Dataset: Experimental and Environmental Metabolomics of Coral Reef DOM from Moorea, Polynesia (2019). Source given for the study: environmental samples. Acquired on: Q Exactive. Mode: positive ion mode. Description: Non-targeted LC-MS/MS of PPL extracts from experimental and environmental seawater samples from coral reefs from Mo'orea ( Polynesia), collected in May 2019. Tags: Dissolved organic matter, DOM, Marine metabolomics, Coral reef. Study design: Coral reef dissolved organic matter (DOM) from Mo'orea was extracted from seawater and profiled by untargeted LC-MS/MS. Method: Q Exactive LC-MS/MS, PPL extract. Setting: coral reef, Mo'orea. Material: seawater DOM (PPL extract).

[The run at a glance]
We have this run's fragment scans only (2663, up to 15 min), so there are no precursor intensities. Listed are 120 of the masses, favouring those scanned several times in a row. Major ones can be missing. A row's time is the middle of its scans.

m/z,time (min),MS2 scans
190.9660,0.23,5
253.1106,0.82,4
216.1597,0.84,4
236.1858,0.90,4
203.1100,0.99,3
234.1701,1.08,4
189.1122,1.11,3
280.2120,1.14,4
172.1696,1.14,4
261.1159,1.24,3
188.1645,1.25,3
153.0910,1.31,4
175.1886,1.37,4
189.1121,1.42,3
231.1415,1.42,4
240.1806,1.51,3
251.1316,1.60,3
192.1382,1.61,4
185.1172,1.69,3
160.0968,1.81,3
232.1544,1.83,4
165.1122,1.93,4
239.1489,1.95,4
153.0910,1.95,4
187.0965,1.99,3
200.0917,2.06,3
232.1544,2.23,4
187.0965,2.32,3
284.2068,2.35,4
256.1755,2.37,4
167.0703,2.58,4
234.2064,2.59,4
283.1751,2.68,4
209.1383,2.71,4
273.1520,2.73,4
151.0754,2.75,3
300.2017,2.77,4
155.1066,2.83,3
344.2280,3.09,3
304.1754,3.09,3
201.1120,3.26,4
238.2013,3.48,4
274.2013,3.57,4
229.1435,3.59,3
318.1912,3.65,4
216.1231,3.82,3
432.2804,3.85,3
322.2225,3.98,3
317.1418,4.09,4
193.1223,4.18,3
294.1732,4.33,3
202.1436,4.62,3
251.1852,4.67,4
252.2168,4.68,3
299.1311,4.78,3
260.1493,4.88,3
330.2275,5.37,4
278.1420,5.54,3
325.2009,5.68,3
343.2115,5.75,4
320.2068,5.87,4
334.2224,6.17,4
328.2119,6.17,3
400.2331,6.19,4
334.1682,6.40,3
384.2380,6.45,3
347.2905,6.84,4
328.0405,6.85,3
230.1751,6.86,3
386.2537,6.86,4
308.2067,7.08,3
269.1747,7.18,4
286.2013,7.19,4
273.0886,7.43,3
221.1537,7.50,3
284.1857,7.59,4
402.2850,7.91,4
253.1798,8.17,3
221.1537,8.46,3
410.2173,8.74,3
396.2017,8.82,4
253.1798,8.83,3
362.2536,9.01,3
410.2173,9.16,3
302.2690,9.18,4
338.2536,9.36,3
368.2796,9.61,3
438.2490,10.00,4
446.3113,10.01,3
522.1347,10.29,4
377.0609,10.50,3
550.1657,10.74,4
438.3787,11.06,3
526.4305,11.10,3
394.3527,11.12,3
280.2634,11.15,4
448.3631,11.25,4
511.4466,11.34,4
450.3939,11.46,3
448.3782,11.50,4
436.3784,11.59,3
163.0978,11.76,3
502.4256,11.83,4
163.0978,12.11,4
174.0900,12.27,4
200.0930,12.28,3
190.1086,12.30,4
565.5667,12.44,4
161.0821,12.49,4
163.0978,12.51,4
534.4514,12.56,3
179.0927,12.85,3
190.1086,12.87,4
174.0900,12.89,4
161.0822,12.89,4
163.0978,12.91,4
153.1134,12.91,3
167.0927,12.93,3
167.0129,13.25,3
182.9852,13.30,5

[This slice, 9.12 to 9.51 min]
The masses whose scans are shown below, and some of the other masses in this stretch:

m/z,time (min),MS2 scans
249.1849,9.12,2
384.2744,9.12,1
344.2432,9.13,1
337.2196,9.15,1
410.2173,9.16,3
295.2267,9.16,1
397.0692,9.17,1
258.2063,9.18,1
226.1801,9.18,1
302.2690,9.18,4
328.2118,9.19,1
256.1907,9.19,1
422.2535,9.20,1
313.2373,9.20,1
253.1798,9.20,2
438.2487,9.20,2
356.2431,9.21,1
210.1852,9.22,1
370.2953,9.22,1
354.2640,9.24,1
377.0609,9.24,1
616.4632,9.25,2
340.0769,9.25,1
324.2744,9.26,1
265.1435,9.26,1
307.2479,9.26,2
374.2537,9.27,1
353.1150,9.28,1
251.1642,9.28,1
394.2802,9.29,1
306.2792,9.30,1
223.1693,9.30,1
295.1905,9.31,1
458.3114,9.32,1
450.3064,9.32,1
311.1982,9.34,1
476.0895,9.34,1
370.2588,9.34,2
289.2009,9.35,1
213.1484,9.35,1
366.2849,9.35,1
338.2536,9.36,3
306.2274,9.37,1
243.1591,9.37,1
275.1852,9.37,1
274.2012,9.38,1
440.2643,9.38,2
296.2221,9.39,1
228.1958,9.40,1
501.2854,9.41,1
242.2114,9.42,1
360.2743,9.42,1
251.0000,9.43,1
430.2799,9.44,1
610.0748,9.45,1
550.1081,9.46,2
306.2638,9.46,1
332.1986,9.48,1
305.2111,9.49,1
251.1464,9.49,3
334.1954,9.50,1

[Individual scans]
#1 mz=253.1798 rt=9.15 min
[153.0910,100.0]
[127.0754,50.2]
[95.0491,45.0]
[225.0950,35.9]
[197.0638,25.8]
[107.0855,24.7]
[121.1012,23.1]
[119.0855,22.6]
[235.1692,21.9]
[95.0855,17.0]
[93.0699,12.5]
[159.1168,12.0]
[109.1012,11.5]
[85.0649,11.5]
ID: Composition C15H25O3+; not identified further. May be an in-source fragment.
Annotated peaks: 235.1692: C15H23O2+ loss of H2O; 159.1168: C12H15+; 153.0910: C9H13O2+; 127.0754: C7H11O2+; 119.0855: C9H11+; 109.1012: C8H13+; 107.0855: C8H11+; 95.0855: C7H11+; 95.0491: C6H7O+; 93.0699: C7H9+; 85.0649: C5H9O+

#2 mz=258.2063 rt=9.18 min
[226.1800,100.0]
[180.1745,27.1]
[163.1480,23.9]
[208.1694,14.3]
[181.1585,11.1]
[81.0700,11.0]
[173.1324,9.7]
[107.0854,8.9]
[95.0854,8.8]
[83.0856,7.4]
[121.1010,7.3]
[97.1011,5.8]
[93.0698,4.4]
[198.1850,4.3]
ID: Composition C14H28NO3+; not identified further. Class: Fatty Acyls.
Annotated peaks: 226.1800: C13H24NO2+ loss of CH4O; 208.1694: C13H22NO+; 198.1850: C12H24NO+ loss of C2H4O2; 181.1585: C12H21O+ loss of C2H7NO2; 180.1745: C12H22N+ loss of C2H6O3; 173.1324: C13H17+; 163.1480: C12H19+; 107.0854: C8H11+; 97.1011: C7H13+; 95.0854: C7H11+; 93.0698: C7H9+; 83.0856: C6H11+; 81.0700: C6H9+

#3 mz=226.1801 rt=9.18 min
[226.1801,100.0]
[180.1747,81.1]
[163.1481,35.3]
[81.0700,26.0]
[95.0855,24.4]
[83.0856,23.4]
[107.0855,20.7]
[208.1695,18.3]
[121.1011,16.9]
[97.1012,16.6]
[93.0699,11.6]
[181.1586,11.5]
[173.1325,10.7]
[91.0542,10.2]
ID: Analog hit: Brassylic acid | O=C(O)CCCCCCCCCCCC(=O)O | [M+H-H2O]+ | delta -0.9840 | +HN -O. That gives C13H24NO2+. Most simply O replaced by NH (such as acid to amide), position undetermined. The scaffold is a hypothesis.
Annotated peaks: 226.1801: C13H24NO2+ precursor; 208.1695: C13H22NO+ loss of H2O; 181.1586: C12H21O+ loss of CH3NO; 180.1747: C12H22N+ loss of CH2O2; 173.1325: C13H17+ loss of 2 H2O + NH3; 163.1481: C12H19+ loss of CH5NO2; 107.0855: C8H11+; 97.1012: C7H13+; 95.0855: C7H11+; 93.0699: C7H9+; 91.0542: C7H7+; 83.0856: C6H11+; 81.0700: C6H9+

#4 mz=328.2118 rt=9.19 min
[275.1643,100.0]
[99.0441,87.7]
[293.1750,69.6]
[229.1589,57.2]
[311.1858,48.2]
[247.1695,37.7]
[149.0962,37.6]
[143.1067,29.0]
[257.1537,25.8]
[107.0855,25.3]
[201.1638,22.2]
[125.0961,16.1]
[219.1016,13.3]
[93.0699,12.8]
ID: Ion C17H30NO5+, likely [M+NH4]+ of C17H26O5; structure open.
Annotated peaks: 311.1858: C17H27O5+ loss of NH3; 293.1750: C17H25O4+ loss of H2O + NH3; 275.1643: C17H23O3+ loss of 2 H2O + NH3; 257.1537: C17H21O2+; 247.1695: C16H23O2+; 229.1589: C16H21O+; 201.1638: C15H21+; 149.0962: C10H13O+; 143.1067: C8H15O2+; 125.0961: C8H13O+; 107.0855: C8H11+; 99.0441: C5H7O2+; 93.0699: C7H9+

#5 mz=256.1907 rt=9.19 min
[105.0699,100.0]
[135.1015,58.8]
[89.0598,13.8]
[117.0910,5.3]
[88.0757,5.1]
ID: Composition C14H26NO3+; not identified further. Class: Benzene and substituted derivatives.
Annotated peaks: 135.1015: C6H15O3+; 117.0910: C6H13O2+; 105.0699: C8H9+

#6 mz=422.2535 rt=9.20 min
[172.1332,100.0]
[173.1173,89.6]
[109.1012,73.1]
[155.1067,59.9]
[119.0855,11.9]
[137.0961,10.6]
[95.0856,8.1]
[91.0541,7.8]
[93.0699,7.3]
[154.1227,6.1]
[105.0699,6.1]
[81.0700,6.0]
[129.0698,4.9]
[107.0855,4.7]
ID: Tentative composition C23H36NO6+.
Annotated peaks: 173.1173: C9H17O3+; 172.1332: C9H18NO2+; 155.1067: C9H15O2+; 154.1227: C9H16NO+; 137.0961: C9H13O+; 129.0698: C10H9+; 119.0855: C9H11+; 109.1012: C8H13+; 107.0855: C8H11+; 105.0699: C8H9+; 95.0856: C7H11+; 93.0699: C7H9+; 91.0541: C7H7+; 81.0700: C6H9+

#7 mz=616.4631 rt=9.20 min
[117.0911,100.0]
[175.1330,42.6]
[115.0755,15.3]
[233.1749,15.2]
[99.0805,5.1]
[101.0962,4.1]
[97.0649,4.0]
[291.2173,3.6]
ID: PPG (10), CC(O)COC(C)COC(C)COC(C)COC(C)COC(C)COC(C)COC(C)COC(C)COC(C)CO or a close isomer (C30H62O11, [M+NH4]+). Class: Organooxygen compounds.
Annotated peaks: 233.1749: C12H25O4+; 175.1330: C9H19O3+; 117.0911: C6H13O2+; 115.0755: C6H11O2+; 101.0962: C6H13O+; 99.0805: C6H11O+; 97.0649: C6H9O+
Candidates for C30H62O11 [M+NH4]+, with the chance of each: PPG (10), CC(O)COC(C)COC(C)COC(C)COC(C)COC(C)COC(C)COC(C)COC(C)COC(C)CO 0.47; CC(O)COC(C)COC(C)COC(C)COC(C)COCC(C)OCC(C)OCC(C)OCC(C)OCC(C)O 0.10; none of these 0.43

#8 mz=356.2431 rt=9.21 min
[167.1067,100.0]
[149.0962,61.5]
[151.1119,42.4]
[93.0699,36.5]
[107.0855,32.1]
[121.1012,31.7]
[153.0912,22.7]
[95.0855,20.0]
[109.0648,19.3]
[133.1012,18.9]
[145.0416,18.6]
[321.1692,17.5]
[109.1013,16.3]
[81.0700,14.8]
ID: Ion C19H34NO5+, likely [M+NH4]+ of C19H30O5; structure open.
Annotated peaks: 167.1067: C10H15O2+; 153.0912: C9H13O2+; 151.1119: C10H15O+; 149.0962: C10H13O+; 109.1013: C8H13+; 109.0648: C7H9O+; 107.0855: C8H11+; 95.0855: C7H11+; 93.0699: C7H9+; 81.0700: C6H9+

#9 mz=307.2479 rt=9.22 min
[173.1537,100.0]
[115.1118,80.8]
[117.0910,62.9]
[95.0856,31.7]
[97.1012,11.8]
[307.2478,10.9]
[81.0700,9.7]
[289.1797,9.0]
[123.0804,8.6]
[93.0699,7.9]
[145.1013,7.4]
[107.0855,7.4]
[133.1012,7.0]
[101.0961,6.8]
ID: Ion C16H35O5+, likely [M+H]+ of C16H34O5; structure open. Class: Organooxygen compounds.
Annotated peaks: 307.2478: C16H35O5+ precursor; 173.1537: C10H21O2+; 145.1013: C11H13+; 117.0910: C6H13O2+; 115.1118: C7H15O+; 107.0855: C8H11+; 101.0961: C6H13O+; 97.1012: C7H13+; 95.0856: C7H11+; 93.0699: C7H9+; 81.0700: C6H9+

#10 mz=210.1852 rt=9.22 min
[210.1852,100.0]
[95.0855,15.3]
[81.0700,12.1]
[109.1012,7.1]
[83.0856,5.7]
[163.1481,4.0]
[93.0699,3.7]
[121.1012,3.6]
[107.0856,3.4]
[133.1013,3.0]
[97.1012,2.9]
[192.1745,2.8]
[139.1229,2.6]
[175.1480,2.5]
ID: Composition C13H24NO+; not identified further.
Annotated peaks: 210.1852: C13H24NO+ precursor; 192.1745: C13H22N+ loss of H2O; 175.1480: C13H19+ loss of H2O + NH3; 163.1481: C12H19+ loss of CH5NO; 109.1012: C8H13+; 107.0856: C8H11+; 97.1012: C7H13+; 95.0855: C7H11+; 93.0699: C7H9+; 83.0856: C6H11+; 81.0700: C6H9+

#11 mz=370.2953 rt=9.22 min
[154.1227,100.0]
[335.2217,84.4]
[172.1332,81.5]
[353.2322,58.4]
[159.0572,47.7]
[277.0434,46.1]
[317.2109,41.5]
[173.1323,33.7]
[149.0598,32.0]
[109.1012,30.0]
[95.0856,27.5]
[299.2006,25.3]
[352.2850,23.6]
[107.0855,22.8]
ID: Composition C21H40NO4+; not identified further. Class: Carboxylic acids and derivatives.
Annotated peaks: 352.2850: C21H38NO3+ loss of H2O; 173.1323: C13H17+; 172.1332: C9H18NO2+; 154.1227: C9H16NO+; 149.0598: C9H9O2+; 109.1012: C8H13+; 107.0855: C8H11+; 95.0856: C7H11+

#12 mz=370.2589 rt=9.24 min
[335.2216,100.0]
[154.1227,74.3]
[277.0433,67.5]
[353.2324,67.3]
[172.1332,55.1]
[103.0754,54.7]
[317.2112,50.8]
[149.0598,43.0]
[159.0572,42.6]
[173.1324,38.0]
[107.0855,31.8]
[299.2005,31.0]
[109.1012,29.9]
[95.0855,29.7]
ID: Composition C20H36NO5+; not identified further.
Annotated peaks: 353.2324: C20H33O5+ loss of NH3; 335.2216: C20H31O4+ loss of H2O + NH3; 317.2112: C20H29O3+ loss of 2 H2O + NH3; 299.2005: C20H27O2+; 173.1324: C13H17+; 172.1332: C9H18NO2+; 154.1227: C9H16NO+; 149.0598: C9H9O2+; 109.1012: C8H13+; 107.0855: C8H11+; 103.0754: C5H11O2+; 95.0855: C7H11+

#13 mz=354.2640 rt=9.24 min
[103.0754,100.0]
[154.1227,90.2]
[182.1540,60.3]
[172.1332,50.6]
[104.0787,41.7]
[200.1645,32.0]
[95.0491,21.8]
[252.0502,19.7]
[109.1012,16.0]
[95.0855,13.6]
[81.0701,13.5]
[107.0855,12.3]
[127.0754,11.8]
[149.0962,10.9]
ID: Composition C20H36NO4+; not identified further.
Annotated peaks: 200.1645: C11H22NO2+; 182.1540: C11H20NO+; 172.1332: C9H18NO2+; 154.1227: C9H16NO+; 149.0962: C10H13O+; 127.0754: C7H11O2+; 109.1012: C8H13+; 107.0855: C8H11+; 103.0754: C5H11O2+; 95.0855: C7H11+; 95.0491: C6H7O+; 81.0701: C6H9+

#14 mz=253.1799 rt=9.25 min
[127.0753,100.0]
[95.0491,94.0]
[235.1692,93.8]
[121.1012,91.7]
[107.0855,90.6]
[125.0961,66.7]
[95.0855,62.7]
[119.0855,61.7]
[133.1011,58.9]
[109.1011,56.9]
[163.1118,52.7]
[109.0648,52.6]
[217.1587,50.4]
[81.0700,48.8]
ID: Composition C15H25O3+; not identified further. May be an in-source fragment.
Annotated peaks: 235.1692: C15H23O2+ loss of H2O; 217.1587: C15H21O+ loss of 2 H2O; 163.1118: C11H15O+ loss of C4H10O2; 127.0753: C7H11O2+; 125.0961: C8H13O+; 119.0855: C9H11+; 109.1011: C8H13+; 109.0648: C7H9O+; 107.0855: C8H11+; 95.0855: C7H11+; 95.0491: C6H7O+; 81.0700: C6H9+

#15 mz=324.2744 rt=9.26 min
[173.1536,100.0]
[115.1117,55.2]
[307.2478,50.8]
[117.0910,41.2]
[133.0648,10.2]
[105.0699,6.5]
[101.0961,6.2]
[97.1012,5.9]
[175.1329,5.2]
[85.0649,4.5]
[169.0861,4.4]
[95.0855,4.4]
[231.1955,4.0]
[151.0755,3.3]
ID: Appears at about the same time as scan 9, and the two masses fit one molecule, C16H34O5, as [M+H]+ there and [M+NH4]+ here. That would make the ion C16H38NO5+.
Annotated peaks: 307.2478: C16H35O5+ loss of NH3; 231.1955: C13H27O3+; 175.1329: C9H19O3+; 173.1536: C10H21O2+; 117.0910: C6H13O2+; 115.1117: C7H15O+; 105.0699: C8H9+; 101.0961: C6H13O+; 97.1012: C7H13+; 95.0855: C7H11+; 85.0649: C5H9O+
Candidates for C16H34O5 [M+NH4]+, with the chance of each: CCCCOCC(C)OCC(C)OCC(C)OCC(C)O 0.45; 3-[3-[3-(3-butoxypropoxy)propoxy]propoxy]propan-1-ol, CCCCOCCCOCCCOCCCOCCCO 0.16; 2-[2-[2-(2-butoxypropoxy)propoxy]propoxy]propan-1-ol, CCCCOC(C)COC(C)COC(C)COC(C)CO 0.04; none of these 0.35

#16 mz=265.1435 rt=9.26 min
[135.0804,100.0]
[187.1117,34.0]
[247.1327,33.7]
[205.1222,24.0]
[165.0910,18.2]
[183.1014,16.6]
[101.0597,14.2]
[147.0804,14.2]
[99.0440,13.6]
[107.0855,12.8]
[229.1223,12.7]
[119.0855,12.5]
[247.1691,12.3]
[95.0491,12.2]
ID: Composition C15H21O4+; not identified further.
Annotated peaks: 247.1327: C15H19O3+ loss of H2O; 229.1223: C15H17O2+ loss of 2 H2O; 205.1222: C13H17O2+ loss of C2H4O2; 187.1117: C13H15O+ loss of C2H6O3; 183.1014: C10H15O3+ loss of C5H6O; 165.0910: C10H13O2+; 147.0804: C10H11O+; 135.0804: C9H11O+; 119.0855: C9H11+; 107.0855: C8H11+; 101.0597: C5H9O2+; 99.0440: C5H7O2+; 95.0491: C6H7O+

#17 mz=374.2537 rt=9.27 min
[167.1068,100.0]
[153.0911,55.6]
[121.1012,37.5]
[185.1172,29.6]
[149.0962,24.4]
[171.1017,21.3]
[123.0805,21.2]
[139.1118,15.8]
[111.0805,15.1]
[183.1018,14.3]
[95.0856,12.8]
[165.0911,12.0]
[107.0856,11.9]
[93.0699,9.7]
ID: Ion C19H36NO6+, likely [M+NH4]+ of C19H32O6; structure open.
Annotated peaks: 185.1172: C10H17O3+; 183.1018: C10H15O3+; 171.1017: C9H15O3+; 167.1068: C10H15O2+; 165.0911: C10H13O2+; 153.0911: C9H13O2+; 149.0962: C10H13O+; 139.1118: C9H15O+; 111.0805: C7H11O+; 107.0856: C8H11+; 95.0856: C7H11+; 93.0699: C7H9+

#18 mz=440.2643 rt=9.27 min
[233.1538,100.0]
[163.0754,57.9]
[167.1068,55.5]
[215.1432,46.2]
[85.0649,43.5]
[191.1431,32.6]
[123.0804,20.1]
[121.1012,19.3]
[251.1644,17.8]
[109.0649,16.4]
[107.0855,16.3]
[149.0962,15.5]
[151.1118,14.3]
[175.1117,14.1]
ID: Composition C23H38NO7+; not identified further.
Annotated peaks: 251.1644: C15H23O3+; 233.1538: C15H21O2+; 215.1432: C15H19O+; 191.1431: C13H19O+; 175.1117: C12H15O+; 167.1068: C10H15O2+; 163.0754: C10H11O2+; 151.1118: C10H15O+; 149.0962: C10H13O+; 109.0649: C7H9O+; 107.0855: C8H11+; 85.0649: C5H9O+

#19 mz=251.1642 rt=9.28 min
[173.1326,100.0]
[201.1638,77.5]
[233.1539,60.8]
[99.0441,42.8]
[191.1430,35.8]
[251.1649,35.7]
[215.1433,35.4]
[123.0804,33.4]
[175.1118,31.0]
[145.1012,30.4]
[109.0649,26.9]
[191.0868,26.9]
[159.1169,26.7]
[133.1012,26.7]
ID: Composition C15H23O3+; not identified further.
Annotated peaks: 251.1649: C15H23O3+ precursor; 233.1539: C15H21O2+ loss of H2O; 215.1433: C15H19O+ loss of 2 H2O; 191.1430: C13H19O+ loss of C2H4O2; 175.1118: C12H15O+ loss of C3H8O2; 173.1326: C13H17+ loss of C2H6O3; 159.1169: C12H15+ loss of C3H8O3; 145.1012: C11H13+; 109.0649: C7H9O+; 99.0441: C5H7O2+

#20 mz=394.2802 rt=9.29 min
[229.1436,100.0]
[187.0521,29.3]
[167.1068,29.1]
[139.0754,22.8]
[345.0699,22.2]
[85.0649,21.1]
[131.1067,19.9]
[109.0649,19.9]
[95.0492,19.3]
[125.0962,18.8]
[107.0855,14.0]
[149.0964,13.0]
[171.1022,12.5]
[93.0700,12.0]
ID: By mass alone: 167.1068 C10H15O2+, 149.0964 C10H13O+, 139.0754 C8H11O2+, 131.1067 C7H15O2+, 125.0962 C8H13O+, 109.0649 C7H9O+, 107.0855 C8H11+, 95.0492 C6H7O+, 93.0700 C7H9+, 85.0649 C5H9O+. Ranked ion formulas (unconfirmed): C19H40NO7+ 0.28.

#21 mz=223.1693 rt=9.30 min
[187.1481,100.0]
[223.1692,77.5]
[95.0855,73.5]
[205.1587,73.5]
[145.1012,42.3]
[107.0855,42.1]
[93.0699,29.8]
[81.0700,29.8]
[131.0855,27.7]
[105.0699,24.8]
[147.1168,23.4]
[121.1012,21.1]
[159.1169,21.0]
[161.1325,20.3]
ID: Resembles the [M+H-H2O]+ spectrum of 5-hydroxyculmorin (CC1(C)C(O)CCC2(C)C3C(O)CC2(C)C(O)C31, m/z 237.1849); the precursor differs by -CH2. That gives C14H23O2+.
Annotated peaks: 223.1692: C14H23O2+ precursor; 205.1587: C14H21O+ loss of H2O; 187.1481: C14H19+ loss of 2 H2O; 161.1325: C12H17+ loss of C2H6O2; 159.1169: C12H15+; 147.1168: C11H15+ loss of C3H8O2; 145.1012: C11H13+; 107.0855: C8H11+; 105.0699: C8H9+; 95.0855: C7H11+; 93.0699: C7H9+; 81.0700: C6H9+

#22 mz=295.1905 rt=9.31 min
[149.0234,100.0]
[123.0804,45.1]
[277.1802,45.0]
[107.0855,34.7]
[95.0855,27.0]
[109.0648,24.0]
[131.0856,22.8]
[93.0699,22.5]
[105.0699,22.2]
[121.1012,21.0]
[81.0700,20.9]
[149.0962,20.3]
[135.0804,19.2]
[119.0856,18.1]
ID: Composition C17H27O4+; not identified further.
Annotated peaks: 277.1802: C17H25O3+ loss of H2O; 149.0962: C10H13O+; 149.0234: C8H5O3+; 135.0804: C9H11O+; 131.0856: C10H11+; 119.0856: C9H11+; 109.0648: C7H9O+; 107.0855: C8H11+; 105.0699: C8H9+; 95.0855: C7H11+; 93.0699: C7H9+; 81.0700: C6H9+

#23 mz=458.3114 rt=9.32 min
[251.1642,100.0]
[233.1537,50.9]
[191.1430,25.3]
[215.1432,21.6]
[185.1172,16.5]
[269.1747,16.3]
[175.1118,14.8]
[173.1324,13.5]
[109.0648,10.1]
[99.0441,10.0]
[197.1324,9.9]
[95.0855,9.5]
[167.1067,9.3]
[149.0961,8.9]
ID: Ion C24H44NO7+, likely [M+NH4]+ of C24H40O7; structure open. Class: Prenol lipids.
Annotated peaks: 269.1747: C15H25O4+; 251.1642: C15H23O3+; 233.1537: C15H21O2+; 215.1432: C15H19O+; 197.1324: C15H17+; 191.1430: C13H19O+; 185.1172: C10H17O3+; 175.1118: C12H15O+; 173.1324: C13H17+; 167.1067: C10H15O2+; 149.0961: C10H13O+; 109.0648: C7H9O+; 99.0441: C5H7O2+; 95.0855: C7H11+

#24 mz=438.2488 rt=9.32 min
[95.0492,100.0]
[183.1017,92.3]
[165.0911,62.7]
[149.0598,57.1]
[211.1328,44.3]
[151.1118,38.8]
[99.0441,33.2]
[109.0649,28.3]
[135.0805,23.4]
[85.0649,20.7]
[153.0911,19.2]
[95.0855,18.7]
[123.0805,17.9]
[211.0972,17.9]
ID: Ion C23H36NO7+, likely [M+NH4]+ of C23H32O7; structure open.
Annotated peaks: 211.1328: C12H19O3+; 211.0972: C11H15O4+; 183.1017: C10H15O3+; 165.0911: C10H13O2+; 153.0911: C9H13O2+; 151.1118: C10H15O+; 149.0598: C9H9O2+; 135.0805: C9H11O+; 109.0649: C7H9O+; 99.0441: C5H7O2+; 95.0855: C7H11+; 95.0492: C6H7O+; 85.0649: C5H9O+

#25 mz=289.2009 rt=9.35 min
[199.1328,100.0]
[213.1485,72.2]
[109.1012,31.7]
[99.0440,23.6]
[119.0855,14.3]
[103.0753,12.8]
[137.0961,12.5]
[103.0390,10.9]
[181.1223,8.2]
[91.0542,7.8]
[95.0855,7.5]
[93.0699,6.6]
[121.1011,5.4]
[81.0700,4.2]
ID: Ion C15H29O5+, likely [M+H]+ of C15H28O5; structure open.
Annotated peaks: 213.1485: C12H21O3+ loss of C3H8O2; 199.1328: C11H19O3+ loss of C4H10O2; 137.0961: C9H13O+; 119.0855: C9H11+; 109.1012: C8H13+; 103.0753: C5H11O2+; 103.0390: C4H7O3+; 99.0440: C5H7O2+; 95.0855: C7H11+; 93.0699: C7H9+; 91.0542: C7H7+; 81.0700: C6H9+

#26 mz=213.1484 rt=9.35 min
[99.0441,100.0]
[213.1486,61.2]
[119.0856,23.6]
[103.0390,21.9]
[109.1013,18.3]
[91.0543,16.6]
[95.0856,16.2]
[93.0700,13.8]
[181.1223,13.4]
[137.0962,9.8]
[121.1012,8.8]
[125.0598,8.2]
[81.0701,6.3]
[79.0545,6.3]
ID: Composition C12H21O3+; not identified further.
Annotated peaks: 213.1486: C12H21O3+ precursor; 181.1223: C11H17O2+ loss of CH4O; 137.0962: C9H13O+ loss of C3H8O2; 125.0598: C7H9O2+ loss of C5H12O; 119.0856: C9H11+; 109.1013: C8H13+; 103.0390: C4H7O3+; 99.0441: C5H7O2+; 95.0856: C7H11+; 93.0700: C7H9+; 91.0543: C7H7+; 81.0701: C6H9+; 79.0545: C6H7+

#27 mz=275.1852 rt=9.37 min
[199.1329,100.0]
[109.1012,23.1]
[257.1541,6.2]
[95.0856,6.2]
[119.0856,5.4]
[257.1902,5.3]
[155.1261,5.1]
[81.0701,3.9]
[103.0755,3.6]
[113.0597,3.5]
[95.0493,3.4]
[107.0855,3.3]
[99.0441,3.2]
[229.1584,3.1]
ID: Ion C14H27O5+, likely [M+H]+ of C14H26O5; structure open. Class: Fatty Acyls.
Annotated peaks: 199.1329: C11H19O3+ loss of C3H8O2; 119.0856: C9H11+; 109.1012: C8H13+; 95.0856: C7H11+

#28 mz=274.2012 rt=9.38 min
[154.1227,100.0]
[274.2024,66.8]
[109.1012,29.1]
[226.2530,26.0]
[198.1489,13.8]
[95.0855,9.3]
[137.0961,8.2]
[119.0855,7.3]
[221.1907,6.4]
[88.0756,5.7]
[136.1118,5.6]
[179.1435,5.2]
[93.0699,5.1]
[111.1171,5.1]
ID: Composition C14H28NO4+; not identified further.
Annotated peaks: 274.2024: C14H28NO4+ precursor; 198.1489: C11H20NO2+ loss of C3H8O2; 179.1435: C12H19O+; 154.1227: C9H16NO+; 137.0961: C9H13O+; 119.0855: C9H11+; 111.1171: C8H15+; 109.1012: C8H13+; 95.0855: C7H11+; 93.0699: C7H9+

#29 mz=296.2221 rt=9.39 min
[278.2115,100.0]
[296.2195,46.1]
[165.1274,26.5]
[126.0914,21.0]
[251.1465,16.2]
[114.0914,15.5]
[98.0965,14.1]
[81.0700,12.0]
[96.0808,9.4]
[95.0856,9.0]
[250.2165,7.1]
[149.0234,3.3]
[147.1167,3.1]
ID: Composition C17H30NO3+; not identified further.
Annotated peaks: 296.2195: C17H30NO3+ precursor; 278.2115: C17H28NO2+ loss of H2O; 250.2165: C16H28NO+ loss of CH2O2; 165.1274: C11H17O+; 126.0914: C7H12NO+; 114.0914: C6H12NO+; 98.0965: C6H12N+; 96.0808: C6H10N+; 95.0856: C7H11+; 81.0700: C6H9+

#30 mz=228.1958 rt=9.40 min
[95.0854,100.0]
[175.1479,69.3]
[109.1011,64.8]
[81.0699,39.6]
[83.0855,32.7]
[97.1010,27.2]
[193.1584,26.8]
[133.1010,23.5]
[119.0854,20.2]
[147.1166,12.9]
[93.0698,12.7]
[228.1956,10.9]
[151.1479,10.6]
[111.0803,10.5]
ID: Composition C13H26NO2+; not identified further.
Annotated peaks: 228.1956: C13H26NO2+ precursor; 193.1584: C13H21O+ loss of H2O + NH3; 175.1479: C13H19+ loss of 2 H2O + NH3; 151.1479: C11H19+ loss of C2H7NO2; 147.1166: C11H15+; 119.0854: C9H11+; 111.0803: C7H11O+; 109.1011: C8H13+; 97.1010: C7H13+; 95.0854: C7H11+; 93.0698: C7H9+; 83.0855: C6H11+; 81.0699: C6H9+

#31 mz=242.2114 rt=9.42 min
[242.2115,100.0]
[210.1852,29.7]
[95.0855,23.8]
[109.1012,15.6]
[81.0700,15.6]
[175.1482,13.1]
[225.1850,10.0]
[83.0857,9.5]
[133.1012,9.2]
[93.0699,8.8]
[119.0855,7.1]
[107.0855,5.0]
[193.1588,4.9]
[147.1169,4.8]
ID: Composition C14H28NO2+; not identified further.
Annotated peaks: 242.2115: C14H28NO2+ precursor; 225.1850: C14H25O2+ loss of NH3; 210.1852: C13H24NO+ loss of CH4O; 193.1588: C13H21O+; 175.1482: C13H19+; 147.1169: C11H15+; 119.0855: C9H11+; 109.1012: C8H13+; 107.0855: C8H11+; 95.0855: C7H11+; 93.0699: C7H9+; 83.0857: C6H11+; 81.0700: C6H9+

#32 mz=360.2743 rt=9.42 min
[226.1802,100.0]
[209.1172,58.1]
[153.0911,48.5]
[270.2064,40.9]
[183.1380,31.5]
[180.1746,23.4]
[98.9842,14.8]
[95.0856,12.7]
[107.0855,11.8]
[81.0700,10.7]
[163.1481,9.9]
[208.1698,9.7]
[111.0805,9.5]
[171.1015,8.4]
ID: Composition C19H38NO5+; not identified further.
Annotated peaks: 270.2064: C15H28NO3+ loss of C4H10O2; 226.1802: C13H24NO2+; 183.1380: C11H19O2+; 180.1746: C12H22N+; 171.1015: C9H15O3+; 163.1481: C12H19+; 153.0911: C9H13O2+; 111.0805: C7H11O+; 107.0855: C8H11+; 95.0856: C7H11+; 81.0700: C6H9+

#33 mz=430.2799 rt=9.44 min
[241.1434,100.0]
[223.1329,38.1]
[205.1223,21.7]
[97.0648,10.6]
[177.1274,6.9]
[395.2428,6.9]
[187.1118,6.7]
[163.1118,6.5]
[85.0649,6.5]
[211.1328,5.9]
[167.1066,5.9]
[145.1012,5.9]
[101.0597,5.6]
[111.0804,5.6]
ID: Ion C22H40NO7+, likely [M+NH4]+ of C22H36O7; structure open.
Annotated peaks: 395.2428: C22H35O6+ loss of H2O + NH3; 241.1434: C13H21O4+; 223.1329: C13H19O3+; 211.1328: C12H19O3+; 205.1223: C13H17O2+; 187.1118: C13H15O+; 177.1274: C12H17O+; 167.1066: C10H15O2+; 163.1118: C11H15O+; 145.1012: C11H13+; 111.0804: C7H11O+; 101.0597: C5H9O2+; 97.0648: C6H9O+; 85.0649: C5H9O+

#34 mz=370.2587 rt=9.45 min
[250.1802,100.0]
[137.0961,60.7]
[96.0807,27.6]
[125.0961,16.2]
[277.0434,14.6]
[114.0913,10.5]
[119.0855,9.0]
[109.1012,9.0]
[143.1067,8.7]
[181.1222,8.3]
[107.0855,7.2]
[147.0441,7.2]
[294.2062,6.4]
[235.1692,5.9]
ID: Composition C20H36NO5+; not identified further.
Annotated peaks: 294.2062: C17H28NO3+ loss of C3H8O2; 250.1802: C15H24NO2+; 235.1692: C15H23O2+; 181.1222: C11H17O2+; 147.0441: C9H7O2+; 143.1067: C8H15O2+; 137.0961: C9H13O+; 125.0961: C8H13O+; 119.0855: C9H11+; 109.1012: C8H13+; 107.0855: C8H11+

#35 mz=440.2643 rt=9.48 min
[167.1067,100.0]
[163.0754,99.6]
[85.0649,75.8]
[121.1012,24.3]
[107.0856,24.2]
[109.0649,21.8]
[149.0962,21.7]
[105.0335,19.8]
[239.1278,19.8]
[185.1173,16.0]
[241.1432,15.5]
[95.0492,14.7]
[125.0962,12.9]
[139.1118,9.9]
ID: Composition C23H38NO7+; not identified further.
Annotated peaks: 241.1432: C13H21O4+; 239.1278: C13H19O4+; 185.1173: C10H17O3+; 167.1067: C10H15O2+; 163.0754: C10H11O2+; 149.0962: C10H13O+; 139.1118: C9H15O+; 125.0962: C8H13O+; 109.0649: C7H9O+; 107.0856: C8H11+; 105.0335: C7H5O+; 95.0492: C6H7O+; 85.0649: C5H9O+

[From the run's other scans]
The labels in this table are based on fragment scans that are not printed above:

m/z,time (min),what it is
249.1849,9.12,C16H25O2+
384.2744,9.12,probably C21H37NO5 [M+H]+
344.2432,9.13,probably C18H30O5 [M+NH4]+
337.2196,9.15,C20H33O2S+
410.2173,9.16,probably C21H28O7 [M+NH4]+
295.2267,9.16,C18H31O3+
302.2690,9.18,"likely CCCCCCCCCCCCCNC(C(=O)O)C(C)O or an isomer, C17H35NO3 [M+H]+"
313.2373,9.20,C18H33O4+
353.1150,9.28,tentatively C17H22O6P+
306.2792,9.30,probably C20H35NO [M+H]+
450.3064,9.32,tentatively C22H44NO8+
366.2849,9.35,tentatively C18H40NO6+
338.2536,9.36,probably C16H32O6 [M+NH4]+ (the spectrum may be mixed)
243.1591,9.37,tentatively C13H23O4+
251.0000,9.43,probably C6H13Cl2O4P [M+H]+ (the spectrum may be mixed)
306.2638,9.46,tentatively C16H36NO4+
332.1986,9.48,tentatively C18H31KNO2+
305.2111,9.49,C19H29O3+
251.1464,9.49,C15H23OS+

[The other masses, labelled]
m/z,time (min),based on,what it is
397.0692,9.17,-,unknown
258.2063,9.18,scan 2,C14H28NO3+
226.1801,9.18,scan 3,C13H24NO2+
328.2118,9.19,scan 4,probably C17H26O5 [M+NH4]+
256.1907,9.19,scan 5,C14H26NO3+
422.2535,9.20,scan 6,tentatively C23H36NO6+
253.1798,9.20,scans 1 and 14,C15H25O3+
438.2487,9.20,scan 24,probably C23H32O7 [M+NH4]+
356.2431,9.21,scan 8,probably C19H30O5 [M+NH4]+
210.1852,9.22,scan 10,C13H24NO+
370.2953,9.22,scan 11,C21H40NO4+
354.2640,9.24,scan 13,C20H36NO4+
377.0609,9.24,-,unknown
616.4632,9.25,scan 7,"PPG (10) or an isomer, C30H62O11 [M+NH4]+, usually a lab contaminant"
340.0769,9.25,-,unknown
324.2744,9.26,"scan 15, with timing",probably [M+NH4]+ of the molecule that gives 307.2479 (C16H34O5)
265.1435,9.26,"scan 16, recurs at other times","C15H21O4+ (perhaps background, or a peak's tail)"
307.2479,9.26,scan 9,probably C16H34O5 [M+H]+
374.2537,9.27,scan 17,probably C19H32O6 [M+NH4]+
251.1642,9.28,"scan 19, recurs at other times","C15H23O3+ (perhaps background, or a peak's tail)"
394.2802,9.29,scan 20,unknown
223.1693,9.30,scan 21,C14H23O2+
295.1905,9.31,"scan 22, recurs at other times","C17H27O4+ (perhaps background, or a peak's tail)"
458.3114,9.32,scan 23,probably C24H40O7 [M+NH4]+
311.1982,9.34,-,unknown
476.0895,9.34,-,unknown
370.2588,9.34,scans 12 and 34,C20H36NO5+
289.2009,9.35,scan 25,probably C15H28O5 [M+H]+
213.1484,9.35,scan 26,C12H21O3+
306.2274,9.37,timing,probably [M+NH4]+ of the molecule that gives 289.2009 (C15H28O5)
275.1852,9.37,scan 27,probably C14H26O5 [M+H]+
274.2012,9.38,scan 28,C14H28NO4+
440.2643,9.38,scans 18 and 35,C23H38NO7+
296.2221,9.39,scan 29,C17H30NO3+
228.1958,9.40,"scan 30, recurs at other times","C13H26NO2+ (perhaps background, or a peak's tail)"
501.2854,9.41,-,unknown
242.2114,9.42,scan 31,C14H28NO2+
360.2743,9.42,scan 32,C19H38NO5+
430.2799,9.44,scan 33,probably C22H36O7 [M+NH4]+
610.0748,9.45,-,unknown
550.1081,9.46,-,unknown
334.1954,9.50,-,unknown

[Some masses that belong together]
- At 9.26 min, 2 masses probably come from one molecule, C16H34O5: 307.2479 [M+H]+ and 324.2744 [M+NH4]+.
- At 9.35 min, 2 masses probably come from one molecule, C15H28O5: 289.2009 [M+H]+ and 306.2274 [M+NH4]+.